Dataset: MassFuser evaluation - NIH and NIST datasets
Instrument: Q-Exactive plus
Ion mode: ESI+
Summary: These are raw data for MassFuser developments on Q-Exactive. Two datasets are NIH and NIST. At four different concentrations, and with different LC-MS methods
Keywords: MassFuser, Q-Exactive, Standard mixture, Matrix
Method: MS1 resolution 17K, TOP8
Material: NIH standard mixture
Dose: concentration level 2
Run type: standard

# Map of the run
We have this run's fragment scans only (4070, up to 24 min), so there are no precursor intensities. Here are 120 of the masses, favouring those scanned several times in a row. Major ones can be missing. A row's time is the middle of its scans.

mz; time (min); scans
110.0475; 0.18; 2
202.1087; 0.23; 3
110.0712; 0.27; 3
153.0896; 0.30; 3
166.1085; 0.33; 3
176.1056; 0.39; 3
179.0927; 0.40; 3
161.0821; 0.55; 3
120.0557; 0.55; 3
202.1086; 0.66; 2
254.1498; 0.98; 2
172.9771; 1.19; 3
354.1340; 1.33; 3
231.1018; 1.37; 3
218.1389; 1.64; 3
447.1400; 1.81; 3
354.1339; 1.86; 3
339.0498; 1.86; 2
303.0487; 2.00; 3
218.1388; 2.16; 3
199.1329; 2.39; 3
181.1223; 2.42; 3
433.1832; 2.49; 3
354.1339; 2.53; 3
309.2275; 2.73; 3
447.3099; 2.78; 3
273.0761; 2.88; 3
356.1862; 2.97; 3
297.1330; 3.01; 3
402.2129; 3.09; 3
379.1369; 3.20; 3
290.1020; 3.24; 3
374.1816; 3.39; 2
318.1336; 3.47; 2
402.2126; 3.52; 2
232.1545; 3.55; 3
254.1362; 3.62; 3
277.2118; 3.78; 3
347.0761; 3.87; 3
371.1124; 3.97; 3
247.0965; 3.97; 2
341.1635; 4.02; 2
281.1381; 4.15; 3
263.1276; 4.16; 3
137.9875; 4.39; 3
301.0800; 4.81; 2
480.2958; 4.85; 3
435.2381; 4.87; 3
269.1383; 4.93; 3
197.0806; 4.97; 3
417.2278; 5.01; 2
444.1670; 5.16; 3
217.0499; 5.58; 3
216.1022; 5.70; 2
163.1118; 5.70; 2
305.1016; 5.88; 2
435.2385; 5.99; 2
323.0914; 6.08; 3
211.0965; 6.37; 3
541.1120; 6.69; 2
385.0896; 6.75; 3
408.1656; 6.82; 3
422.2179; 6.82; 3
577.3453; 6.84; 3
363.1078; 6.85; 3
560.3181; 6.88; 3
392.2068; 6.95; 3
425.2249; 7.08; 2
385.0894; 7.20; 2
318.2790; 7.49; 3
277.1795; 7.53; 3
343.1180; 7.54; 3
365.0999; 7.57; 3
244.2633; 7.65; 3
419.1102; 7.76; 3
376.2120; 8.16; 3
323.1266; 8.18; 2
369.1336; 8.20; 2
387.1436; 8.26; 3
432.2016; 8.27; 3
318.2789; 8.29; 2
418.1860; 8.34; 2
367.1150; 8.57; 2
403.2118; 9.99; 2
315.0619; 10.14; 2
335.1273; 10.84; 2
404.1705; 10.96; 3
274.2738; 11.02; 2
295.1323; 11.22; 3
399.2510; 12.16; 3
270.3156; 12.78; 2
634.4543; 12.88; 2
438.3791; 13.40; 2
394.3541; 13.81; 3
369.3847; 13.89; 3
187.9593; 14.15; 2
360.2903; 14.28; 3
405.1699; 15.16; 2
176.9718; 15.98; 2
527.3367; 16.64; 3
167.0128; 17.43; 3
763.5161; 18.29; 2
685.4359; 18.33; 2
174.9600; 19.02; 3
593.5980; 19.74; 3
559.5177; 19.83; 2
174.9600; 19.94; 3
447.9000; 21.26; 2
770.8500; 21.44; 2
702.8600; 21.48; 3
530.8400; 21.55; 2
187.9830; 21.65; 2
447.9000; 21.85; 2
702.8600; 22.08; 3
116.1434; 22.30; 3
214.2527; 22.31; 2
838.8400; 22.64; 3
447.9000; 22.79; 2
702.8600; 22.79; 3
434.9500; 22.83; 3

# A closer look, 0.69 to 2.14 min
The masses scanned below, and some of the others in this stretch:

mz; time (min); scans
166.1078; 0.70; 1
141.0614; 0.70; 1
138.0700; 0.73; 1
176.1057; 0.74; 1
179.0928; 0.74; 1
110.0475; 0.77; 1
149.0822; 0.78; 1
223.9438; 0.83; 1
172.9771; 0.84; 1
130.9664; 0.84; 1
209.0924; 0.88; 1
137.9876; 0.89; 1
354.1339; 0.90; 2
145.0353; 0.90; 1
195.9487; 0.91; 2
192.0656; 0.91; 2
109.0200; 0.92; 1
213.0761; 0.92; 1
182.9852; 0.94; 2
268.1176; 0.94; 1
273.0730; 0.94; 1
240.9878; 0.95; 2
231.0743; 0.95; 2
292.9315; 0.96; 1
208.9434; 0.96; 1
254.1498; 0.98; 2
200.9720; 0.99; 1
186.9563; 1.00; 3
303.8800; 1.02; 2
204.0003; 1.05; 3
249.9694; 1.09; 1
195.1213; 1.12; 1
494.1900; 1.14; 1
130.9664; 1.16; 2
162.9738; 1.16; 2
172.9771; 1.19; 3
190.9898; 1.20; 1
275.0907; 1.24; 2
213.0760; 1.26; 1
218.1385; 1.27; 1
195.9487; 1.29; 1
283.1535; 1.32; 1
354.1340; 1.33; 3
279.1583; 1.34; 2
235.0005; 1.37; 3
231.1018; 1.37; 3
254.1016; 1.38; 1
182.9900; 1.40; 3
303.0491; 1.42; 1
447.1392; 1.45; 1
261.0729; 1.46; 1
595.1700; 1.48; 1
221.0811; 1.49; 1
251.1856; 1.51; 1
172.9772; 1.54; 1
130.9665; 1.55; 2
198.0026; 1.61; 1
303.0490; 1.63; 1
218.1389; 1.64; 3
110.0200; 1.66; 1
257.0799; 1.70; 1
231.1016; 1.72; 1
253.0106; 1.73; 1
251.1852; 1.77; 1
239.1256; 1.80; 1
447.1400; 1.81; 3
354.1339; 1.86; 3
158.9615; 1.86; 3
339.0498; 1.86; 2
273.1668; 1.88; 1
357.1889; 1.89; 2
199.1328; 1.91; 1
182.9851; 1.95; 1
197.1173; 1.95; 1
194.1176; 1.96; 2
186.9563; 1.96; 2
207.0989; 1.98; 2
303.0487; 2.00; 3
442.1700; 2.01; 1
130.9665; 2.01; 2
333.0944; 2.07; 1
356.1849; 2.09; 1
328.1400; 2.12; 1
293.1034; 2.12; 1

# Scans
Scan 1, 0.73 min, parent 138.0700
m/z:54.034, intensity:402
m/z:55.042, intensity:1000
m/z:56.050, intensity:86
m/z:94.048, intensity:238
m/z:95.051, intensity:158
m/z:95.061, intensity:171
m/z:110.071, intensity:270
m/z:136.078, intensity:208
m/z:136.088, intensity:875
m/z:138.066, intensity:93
Unassigned.

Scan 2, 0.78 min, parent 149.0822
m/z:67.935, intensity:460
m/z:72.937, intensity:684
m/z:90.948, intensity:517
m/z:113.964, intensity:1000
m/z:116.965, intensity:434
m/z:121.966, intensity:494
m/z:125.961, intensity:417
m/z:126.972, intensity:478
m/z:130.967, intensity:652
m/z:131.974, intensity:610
Best ion formula, uncertain: C7H9N4+. Some main peaks are unassigned, so the spectrum may be mixed.

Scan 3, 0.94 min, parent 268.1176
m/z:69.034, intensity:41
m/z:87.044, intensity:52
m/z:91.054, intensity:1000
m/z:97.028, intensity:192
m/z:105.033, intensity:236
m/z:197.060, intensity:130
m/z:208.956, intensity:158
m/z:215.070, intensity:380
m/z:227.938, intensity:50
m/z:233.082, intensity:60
Level 3: C13H14O5 | [M+NH4]+ | Goniotriol or isomer | O=C1C=CC(O)C(C(O)C(O)c2ccccc2)O1. Compound class: Organoheterocyclic compounds / Pyrans.
Annotated peaks: 233.082: C13H13O4+; 215.070: C13H11O3+; 197.060: C13H9O2+; 105.033: C7H5O+; 97.028: C5H5O2+; 91.054: C7H7+

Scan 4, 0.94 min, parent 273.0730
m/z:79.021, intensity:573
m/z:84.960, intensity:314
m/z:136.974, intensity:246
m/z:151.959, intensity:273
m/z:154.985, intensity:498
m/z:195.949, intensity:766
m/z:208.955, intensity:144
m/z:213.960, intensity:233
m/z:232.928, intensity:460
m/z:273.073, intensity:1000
Comes out with scan 3, and the two masses fit one molecule, C13H14O5, as [M+NH4]+ there and [M+Na]+ here. The ion is then C13H14NaO5+.

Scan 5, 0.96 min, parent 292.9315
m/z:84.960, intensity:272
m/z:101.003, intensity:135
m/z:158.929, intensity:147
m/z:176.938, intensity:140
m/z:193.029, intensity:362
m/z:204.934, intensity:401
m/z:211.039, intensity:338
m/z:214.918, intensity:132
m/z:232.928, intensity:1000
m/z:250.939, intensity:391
Likely inorganic or metal-containing ion. Confidence 0.80.

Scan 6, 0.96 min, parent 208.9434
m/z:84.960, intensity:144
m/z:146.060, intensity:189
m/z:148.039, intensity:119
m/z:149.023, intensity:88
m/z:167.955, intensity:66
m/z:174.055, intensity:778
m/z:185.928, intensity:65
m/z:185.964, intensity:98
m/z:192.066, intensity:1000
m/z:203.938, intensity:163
Likely inorganic or metal-containing ion. This scan alone may not settle the call. Confidence 0.75.

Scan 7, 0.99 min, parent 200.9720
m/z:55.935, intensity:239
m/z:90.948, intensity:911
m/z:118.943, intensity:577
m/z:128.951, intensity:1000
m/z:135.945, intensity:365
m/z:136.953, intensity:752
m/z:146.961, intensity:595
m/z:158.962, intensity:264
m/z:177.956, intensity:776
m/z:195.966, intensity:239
Likely inorganic or metal-containing ion. Confidence 0.80.

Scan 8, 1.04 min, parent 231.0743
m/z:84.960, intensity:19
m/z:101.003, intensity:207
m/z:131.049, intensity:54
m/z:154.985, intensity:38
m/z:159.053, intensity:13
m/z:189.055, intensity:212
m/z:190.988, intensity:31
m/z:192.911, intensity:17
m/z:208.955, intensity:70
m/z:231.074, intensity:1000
Composition C10H12N2NaO3+; not identified further. This ion alone may not settle the call.

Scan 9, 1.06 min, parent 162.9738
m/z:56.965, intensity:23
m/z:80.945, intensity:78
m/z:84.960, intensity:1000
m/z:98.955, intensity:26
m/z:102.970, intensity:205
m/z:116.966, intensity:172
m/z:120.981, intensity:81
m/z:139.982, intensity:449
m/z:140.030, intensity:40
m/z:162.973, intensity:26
Likely inorganic or metal-containing ion. Confidence 0.80.

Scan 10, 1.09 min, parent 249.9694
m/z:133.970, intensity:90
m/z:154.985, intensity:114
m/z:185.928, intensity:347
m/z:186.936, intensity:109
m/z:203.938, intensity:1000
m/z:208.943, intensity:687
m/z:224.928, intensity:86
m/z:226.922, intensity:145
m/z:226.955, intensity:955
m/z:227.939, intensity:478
Likely inorganic or metal-containing ion. Confidence 0.80.

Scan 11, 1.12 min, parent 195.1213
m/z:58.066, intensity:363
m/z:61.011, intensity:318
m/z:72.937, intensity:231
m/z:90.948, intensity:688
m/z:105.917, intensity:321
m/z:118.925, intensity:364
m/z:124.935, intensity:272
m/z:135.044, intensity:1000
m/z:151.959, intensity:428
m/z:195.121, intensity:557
Best ion formula, uncertain: C11H16NO2+. What was isolated is the M+1 isotope of that ion.

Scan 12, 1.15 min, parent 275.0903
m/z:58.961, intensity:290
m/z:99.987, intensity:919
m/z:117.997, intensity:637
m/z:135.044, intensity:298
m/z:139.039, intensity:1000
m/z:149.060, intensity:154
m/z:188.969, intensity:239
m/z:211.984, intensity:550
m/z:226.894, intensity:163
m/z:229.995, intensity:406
Tentatively Afzelechin, Oc1ccc(C2Oc3cc(O)cc(O)c3CC2O)cc1 (C15H14O5, [M+H]+). Some main peaks are unassigned, so the spectrum may be mixed.

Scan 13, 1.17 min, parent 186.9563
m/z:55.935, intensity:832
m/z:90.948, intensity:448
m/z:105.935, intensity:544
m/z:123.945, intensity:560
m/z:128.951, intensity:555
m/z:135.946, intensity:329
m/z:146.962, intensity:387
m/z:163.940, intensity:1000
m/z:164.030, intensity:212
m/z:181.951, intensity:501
Likely inorganic or metal-containing ion. Confidence 0.80.

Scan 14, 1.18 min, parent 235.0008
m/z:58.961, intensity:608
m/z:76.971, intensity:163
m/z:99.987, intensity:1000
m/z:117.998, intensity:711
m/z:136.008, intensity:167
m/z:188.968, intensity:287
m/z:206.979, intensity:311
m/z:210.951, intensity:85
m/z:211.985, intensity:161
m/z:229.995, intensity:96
Likely inorganic or metal-containing ion. Confidence 0.80.

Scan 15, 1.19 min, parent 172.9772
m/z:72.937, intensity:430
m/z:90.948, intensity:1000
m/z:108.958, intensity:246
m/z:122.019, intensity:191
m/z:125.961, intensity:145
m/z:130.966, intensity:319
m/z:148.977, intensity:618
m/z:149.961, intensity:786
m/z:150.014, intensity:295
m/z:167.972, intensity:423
Likely inorganic or metal-containing ion. Confidence 0.80.

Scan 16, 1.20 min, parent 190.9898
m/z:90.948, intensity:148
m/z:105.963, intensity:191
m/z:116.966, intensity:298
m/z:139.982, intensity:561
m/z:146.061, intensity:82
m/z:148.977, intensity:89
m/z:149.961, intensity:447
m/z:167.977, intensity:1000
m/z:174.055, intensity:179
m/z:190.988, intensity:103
Likely inorganic or metal-containing ion. Confidence 0.80.

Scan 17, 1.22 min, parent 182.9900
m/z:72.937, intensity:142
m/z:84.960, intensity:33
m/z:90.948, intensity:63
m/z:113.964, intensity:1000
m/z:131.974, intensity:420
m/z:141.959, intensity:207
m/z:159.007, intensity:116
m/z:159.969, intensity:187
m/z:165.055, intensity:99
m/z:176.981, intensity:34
Likely inorganic or metal-containing ion. Confidence 0.80.

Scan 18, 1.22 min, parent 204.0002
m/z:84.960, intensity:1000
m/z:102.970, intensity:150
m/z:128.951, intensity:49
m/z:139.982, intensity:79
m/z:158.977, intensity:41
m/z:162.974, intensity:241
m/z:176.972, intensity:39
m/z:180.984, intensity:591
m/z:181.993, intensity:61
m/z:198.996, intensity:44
Likely inorganic or metal-containing ion. Confidence 0.80.

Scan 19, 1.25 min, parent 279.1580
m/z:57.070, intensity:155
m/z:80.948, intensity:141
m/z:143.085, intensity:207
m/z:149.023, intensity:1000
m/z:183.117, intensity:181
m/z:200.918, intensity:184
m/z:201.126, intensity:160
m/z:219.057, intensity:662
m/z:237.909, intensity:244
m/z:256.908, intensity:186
Best ion formula, uncertain: C16H23O4+. This scan alone may not settle the call.

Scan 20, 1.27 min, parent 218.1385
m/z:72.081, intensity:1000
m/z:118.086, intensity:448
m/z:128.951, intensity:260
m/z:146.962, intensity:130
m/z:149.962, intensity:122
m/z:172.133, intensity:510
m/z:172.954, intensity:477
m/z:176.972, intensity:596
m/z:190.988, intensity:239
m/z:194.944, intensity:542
Best ion formula, uncertain: C10H20NO4+. The call may need more than this one scan. Some main peaks are unassigned, so the spectrum may be mixed.

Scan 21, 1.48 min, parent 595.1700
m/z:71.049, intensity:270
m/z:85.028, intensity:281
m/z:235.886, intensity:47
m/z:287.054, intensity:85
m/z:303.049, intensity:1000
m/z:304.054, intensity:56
Composition C27H31O15+; not identified further. Confidence 1.00. Likely class: Flavonoids.
Annotated peaks: 303.049: C15H11O7+; 287.054: C15H11O6+; 85.028: C4H5O2+; 71.049: C4H7O+

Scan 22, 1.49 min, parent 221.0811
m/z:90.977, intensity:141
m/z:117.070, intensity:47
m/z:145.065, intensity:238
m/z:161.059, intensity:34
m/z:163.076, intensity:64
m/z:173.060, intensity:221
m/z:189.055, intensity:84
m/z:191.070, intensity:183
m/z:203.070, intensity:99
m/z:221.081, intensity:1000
Composition C12H13O4+; not identified further. Confidence 1.00. Likely class: Tetralins.
Annotated peaks: 221.081: C12H13O4+ (precursor); 203.070: C12H11O3+; 191.070: C11H11O3+; 189.055: C11H9O3+; 173.060: C11H9O2+; 163.076: C10H11O2+; 161.059: C10H9O2+; 145.065: C10H9O+; 117.070: C9H9+

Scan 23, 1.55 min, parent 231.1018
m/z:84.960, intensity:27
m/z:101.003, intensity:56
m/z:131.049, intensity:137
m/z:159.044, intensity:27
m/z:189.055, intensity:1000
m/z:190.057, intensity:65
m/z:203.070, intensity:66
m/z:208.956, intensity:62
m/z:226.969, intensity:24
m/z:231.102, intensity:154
Composition C14H15O3+; not identified further. Confidence 1.00. Likely class: Coumarins and derivatives.
Annotated peaks: 231.102: C14H15O3+ (precursor); 203.070: C12H11O3+; 189.055: C11H9O3+; 131.049: C9H7O+
Ranked candidates for C14H14O3 [M+H]+: C=C(C)Cc1c(OC)ccc2ccc(=O)oc12 (in silico): 10%; CC=CCc1c(OC)ccc2ccc(=O)oc12 (in silico): 5%; not listed: 85%

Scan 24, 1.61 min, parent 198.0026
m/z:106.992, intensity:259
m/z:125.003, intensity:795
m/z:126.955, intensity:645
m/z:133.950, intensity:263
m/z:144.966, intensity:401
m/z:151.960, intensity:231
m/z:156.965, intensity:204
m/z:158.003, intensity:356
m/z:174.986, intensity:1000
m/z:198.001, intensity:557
Likely inorganic or metal-containing ion. Confidence 0.80.

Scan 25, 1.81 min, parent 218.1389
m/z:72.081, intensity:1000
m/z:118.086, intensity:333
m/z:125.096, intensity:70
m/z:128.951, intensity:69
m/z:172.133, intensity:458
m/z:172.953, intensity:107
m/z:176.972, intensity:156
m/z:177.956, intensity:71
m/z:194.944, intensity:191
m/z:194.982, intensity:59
Composition C10H20NO4+; not identified further. Confidence 1.00. Likely class: Carboxylic acids and derivatives.
Annotated peaks: 172.133: C9H18NO2+; 125.096: C8H13O+; 118.086: C5H12NO2+; 72.081: C4H10N+

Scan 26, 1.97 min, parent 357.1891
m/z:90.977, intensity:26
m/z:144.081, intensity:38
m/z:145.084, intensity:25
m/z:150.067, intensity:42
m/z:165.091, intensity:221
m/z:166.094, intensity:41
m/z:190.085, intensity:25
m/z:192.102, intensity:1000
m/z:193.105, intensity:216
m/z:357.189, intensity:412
Best ion formula, uncertain: C21H26NO4+. What was isolated is the M+1 isotope of that ion. Confidence 0.82.

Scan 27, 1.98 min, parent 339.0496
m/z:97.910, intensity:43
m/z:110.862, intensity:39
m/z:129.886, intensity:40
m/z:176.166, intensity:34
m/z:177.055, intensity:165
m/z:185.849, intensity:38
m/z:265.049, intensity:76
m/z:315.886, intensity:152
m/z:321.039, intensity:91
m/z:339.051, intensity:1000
Best ion formula, uncertain: C18H11O7+.

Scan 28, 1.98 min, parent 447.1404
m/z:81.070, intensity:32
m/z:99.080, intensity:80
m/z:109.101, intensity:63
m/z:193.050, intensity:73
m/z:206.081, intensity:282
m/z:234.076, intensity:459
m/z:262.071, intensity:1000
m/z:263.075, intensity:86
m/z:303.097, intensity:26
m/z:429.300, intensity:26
Level 3: C21H22N2O9 | [M+H]+ | Trichodermamide C or isomer | COc1ccc2cc(N(C)C(=O)C3=NOC4C(O)C=CC(O)C4(O)C3)c(=O)oc2c1OC. Compound class: Phenylpropanoids and polyketides > Coumarins and derivatives.
Annotated peaks: 303.097: C15H15N2O5+; 262.071: C13H12NO5+; 234.076: C12H12NO4+; 206.081: C11H12NO3+; 193.050: C10H9O4+

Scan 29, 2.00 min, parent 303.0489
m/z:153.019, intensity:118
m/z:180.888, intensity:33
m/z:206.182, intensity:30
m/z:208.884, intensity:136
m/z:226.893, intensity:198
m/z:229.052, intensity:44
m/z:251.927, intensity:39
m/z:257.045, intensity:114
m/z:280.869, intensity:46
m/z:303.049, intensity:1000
Likely inorganic or metal-containing ion. Confidence 0.80.

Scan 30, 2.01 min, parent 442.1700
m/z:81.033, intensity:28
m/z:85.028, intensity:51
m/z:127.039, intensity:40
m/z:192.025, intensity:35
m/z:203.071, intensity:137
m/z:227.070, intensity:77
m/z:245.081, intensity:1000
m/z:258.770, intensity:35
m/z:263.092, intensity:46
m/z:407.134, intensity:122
Neutral formula C20H24O10 ([M+NH4]+); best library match Praeroside II, SMILES CC1(C)Oc2ccc3ccc(=O)oc3c2C(O)C1OC1OC(CO)C(O)C(O)C1O. Regioisomers cannot be ruled out by MS2. Belongs to Coumarins and derivatives.
Annotated peaks: 263.092: C14H15O5+; 245.081: C14H13O4+; 227.070: C14H11O3+; 203.071: C12H11O3+; 85.028: C4H5O2+

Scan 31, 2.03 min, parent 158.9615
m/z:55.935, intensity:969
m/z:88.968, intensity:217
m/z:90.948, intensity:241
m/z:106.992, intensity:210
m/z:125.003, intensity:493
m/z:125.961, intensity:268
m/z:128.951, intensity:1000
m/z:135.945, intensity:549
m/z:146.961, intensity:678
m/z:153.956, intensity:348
Likely salt cluster ion. Confidence 0.80.

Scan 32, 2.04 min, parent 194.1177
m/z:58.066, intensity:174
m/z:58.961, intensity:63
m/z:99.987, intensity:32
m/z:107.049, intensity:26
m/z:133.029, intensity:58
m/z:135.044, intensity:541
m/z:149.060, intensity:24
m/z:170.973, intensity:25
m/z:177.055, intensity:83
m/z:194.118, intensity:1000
C11H16NO2+; most likely C11H15NO2 as [M+H]+. No structure assigned. This scan alone may not settle the call. Confidence 0.85.
Annotated peaks: 194.118: C11H16NO2+ (precursor); 149.060: C9H9O2+; 135.044: C8H7O2+; 107.049: C7H7O+; 58.066: C3H8N+

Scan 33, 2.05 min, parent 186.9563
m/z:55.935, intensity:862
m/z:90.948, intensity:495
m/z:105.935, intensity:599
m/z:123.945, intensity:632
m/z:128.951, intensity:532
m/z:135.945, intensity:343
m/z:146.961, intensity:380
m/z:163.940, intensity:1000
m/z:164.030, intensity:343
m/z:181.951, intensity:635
Likely inorganic or metal-containing ion. Confidence 0.80.

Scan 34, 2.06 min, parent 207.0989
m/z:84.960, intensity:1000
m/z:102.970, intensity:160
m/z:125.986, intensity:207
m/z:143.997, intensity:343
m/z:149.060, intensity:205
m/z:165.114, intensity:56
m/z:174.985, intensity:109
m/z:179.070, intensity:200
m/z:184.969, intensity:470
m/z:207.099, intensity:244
Composition C10H16NaO3+; not identified further. This ion alone may not settle the call. Some main peaks are unassigned, so the spectrum may be mixed.

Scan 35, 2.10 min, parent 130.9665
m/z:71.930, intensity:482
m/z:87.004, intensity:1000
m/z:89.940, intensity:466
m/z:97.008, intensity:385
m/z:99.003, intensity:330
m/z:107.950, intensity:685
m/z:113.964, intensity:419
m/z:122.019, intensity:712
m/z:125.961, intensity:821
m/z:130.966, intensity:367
Reads as iron adduct ion (FeC2H5NO2+). Confidence 0.97.

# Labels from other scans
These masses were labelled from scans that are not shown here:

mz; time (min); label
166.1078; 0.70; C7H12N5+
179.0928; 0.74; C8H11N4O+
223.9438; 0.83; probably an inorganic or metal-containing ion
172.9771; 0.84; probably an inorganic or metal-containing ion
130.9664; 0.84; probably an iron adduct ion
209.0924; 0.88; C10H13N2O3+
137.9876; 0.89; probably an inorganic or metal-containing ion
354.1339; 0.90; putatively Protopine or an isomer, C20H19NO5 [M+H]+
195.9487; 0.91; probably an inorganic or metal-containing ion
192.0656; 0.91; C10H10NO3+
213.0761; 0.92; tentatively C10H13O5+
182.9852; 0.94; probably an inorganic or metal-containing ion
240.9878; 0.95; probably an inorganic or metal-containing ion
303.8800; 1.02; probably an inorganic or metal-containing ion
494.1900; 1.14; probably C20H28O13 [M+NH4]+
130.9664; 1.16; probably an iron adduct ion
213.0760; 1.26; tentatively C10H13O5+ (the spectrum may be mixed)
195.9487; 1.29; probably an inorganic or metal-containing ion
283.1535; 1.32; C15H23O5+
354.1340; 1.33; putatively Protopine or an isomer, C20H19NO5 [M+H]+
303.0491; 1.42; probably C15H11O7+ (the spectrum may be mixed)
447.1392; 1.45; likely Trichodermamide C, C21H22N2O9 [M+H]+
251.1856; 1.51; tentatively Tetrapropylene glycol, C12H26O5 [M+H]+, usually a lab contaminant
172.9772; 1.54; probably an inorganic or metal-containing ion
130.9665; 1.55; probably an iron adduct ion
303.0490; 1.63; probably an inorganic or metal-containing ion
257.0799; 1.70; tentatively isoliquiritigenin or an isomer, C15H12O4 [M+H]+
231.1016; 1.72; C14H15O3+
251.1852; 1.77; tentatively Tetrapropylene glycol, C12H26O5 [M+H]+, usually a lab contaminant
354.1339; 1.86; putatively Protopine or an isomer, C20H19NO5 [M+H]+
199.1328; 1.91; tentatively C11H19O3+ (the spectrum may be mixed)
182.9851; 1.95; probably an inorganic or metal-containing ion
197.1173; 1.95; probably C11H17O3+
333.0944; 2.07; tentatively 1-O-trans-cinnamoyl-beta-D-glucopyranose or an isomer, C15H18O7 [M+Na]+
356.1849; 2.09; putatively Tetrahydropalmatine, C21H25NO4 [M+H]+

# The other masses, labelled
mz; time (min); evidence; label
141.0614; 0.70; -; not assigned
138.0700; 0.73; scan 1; not assigned
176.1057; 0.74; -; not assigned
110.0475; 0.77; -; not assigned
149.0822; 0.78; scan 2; tentatively C7H9N4+ (the spectrum may be mixed)
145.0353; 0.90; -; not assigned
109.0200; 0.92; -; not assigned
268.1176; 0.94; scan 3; tentatively Goniotriol or an isomer, C13H14O5 [M+NH4]+
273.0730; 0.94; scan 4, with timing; probably [M+Na]+ of the molecule that gives 268.1176 (tentatively Goniotriol or an isomer)
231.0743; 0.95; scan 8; probably C10H12N2NaO3+
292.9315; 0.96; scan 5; probably an inorganic or metal-containing ion
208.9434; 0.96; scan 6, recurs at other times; probably an inorganic or metal-containing ion (perhaps background, or a peak's tail)
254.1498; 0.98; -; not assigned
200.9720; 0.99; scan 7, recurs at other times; probably an inorganic or metal-containing ion (perhaps background, or a peak's tail)
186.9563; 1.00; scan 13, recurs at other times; probably an inorganic or metal-containing ion (perhaps background, or a peak's tail)
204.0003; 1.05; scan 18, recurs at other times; probably an inorganic or metal-containing ion (perhaps background, or a peak's tail)
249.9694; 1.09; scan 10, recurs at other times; probably an inorganic or metal-containing ion (perhaps background, or a peak's tail)
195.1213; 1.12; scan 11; perhaps an isotope peak of C11H16NO2+
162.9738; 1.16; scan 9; probably an inorganic or metal-containing ion
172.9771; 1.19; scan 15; probably an inorganic or metal-containing ion
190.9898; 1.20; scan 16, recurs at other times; probably an inorganic or metal-containing ion (perhaps background, or a peak's tail)
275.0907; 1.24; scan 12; tentatively Afzelechin, C15H14O5 [M+H]+ (the spectrum may be mixed)
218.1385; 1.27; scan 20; tentatively C10H20NO4+ (the spectrum may be mixed)
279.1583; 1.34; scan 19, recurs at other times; tentatively C16H23O4+ (perhaps background, or a peak's tail)
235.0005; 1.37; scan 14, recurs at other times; probably an inorganic or metal-containing ion (perhaps background, or a peak's tail)
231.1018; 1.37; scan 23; C14H15O3+
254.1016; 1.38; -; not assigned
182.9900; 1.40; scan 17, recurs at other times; probably an inorganic or metal-containing ion (perhaps background, or a peak's tail)
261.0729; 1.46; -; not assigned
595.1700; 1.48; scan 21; C27H31O15+
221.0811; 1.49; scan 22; C12H13O4+
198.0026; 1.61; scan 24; probably an inorganic or metal-containing ion
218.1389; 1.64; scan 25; C10H20NO4+
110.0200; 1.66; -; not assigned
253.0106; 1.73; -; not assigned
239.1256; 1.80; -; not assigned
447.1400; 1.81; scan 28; tentatively Trichodermamide C or an isomer, C21H22N2O9 [M+H]+
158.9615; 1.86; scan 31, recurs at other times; probably a salt cluster ion (perhaps background, or a peak's tail)
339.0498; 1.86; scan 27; tentatively C18H11O7+
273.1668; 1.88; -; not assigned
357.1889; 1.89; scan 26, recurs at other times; perhaps an isotope peak of C21H26NO4+ (perhaps background, or a peak's tail)
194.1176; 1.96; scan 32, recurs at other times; probably C11H15NO2 [M+H]+ (perhaps background, or a peak's tail)
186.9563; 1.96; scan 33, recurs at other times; probably an inorganic or metal-containing ion (perhaps background, or a peak's tail)
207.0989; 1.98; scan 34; probably C10H16NaO3+ (the spectrum may be mixed)
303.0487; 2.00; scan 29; probably an inorganic or metal-containing ion
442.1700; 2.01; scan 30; putatively Praeroside II or an isomer, C20H24O10 [M+NH4]+
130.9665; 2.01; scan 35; probably an iron adduct ion
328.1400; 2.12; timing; probably [M+NH4]+ of the molecule that gives 333.0944 (tentatively 1-O-trans-cinnamoyl-beta-D-glucopyranose or an isomer)
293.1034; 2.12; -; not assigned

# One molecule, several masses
- At 0.94 min, 2 masses probably come from one molecule, tentatively Goniotriol or an isomer (C13H14O5): 268.1176 [M+NH4]+ and 273.0730 [M+Na]+.
- At 2.07 min, 2 masses probably come from one molecule, tentatively 1-O-trans-cinnamoyl-beta-D-glucopyranose or an isomer (C15H18O7): 333.0944 [M+Na]+ and 328.1400 [M+NH4]+.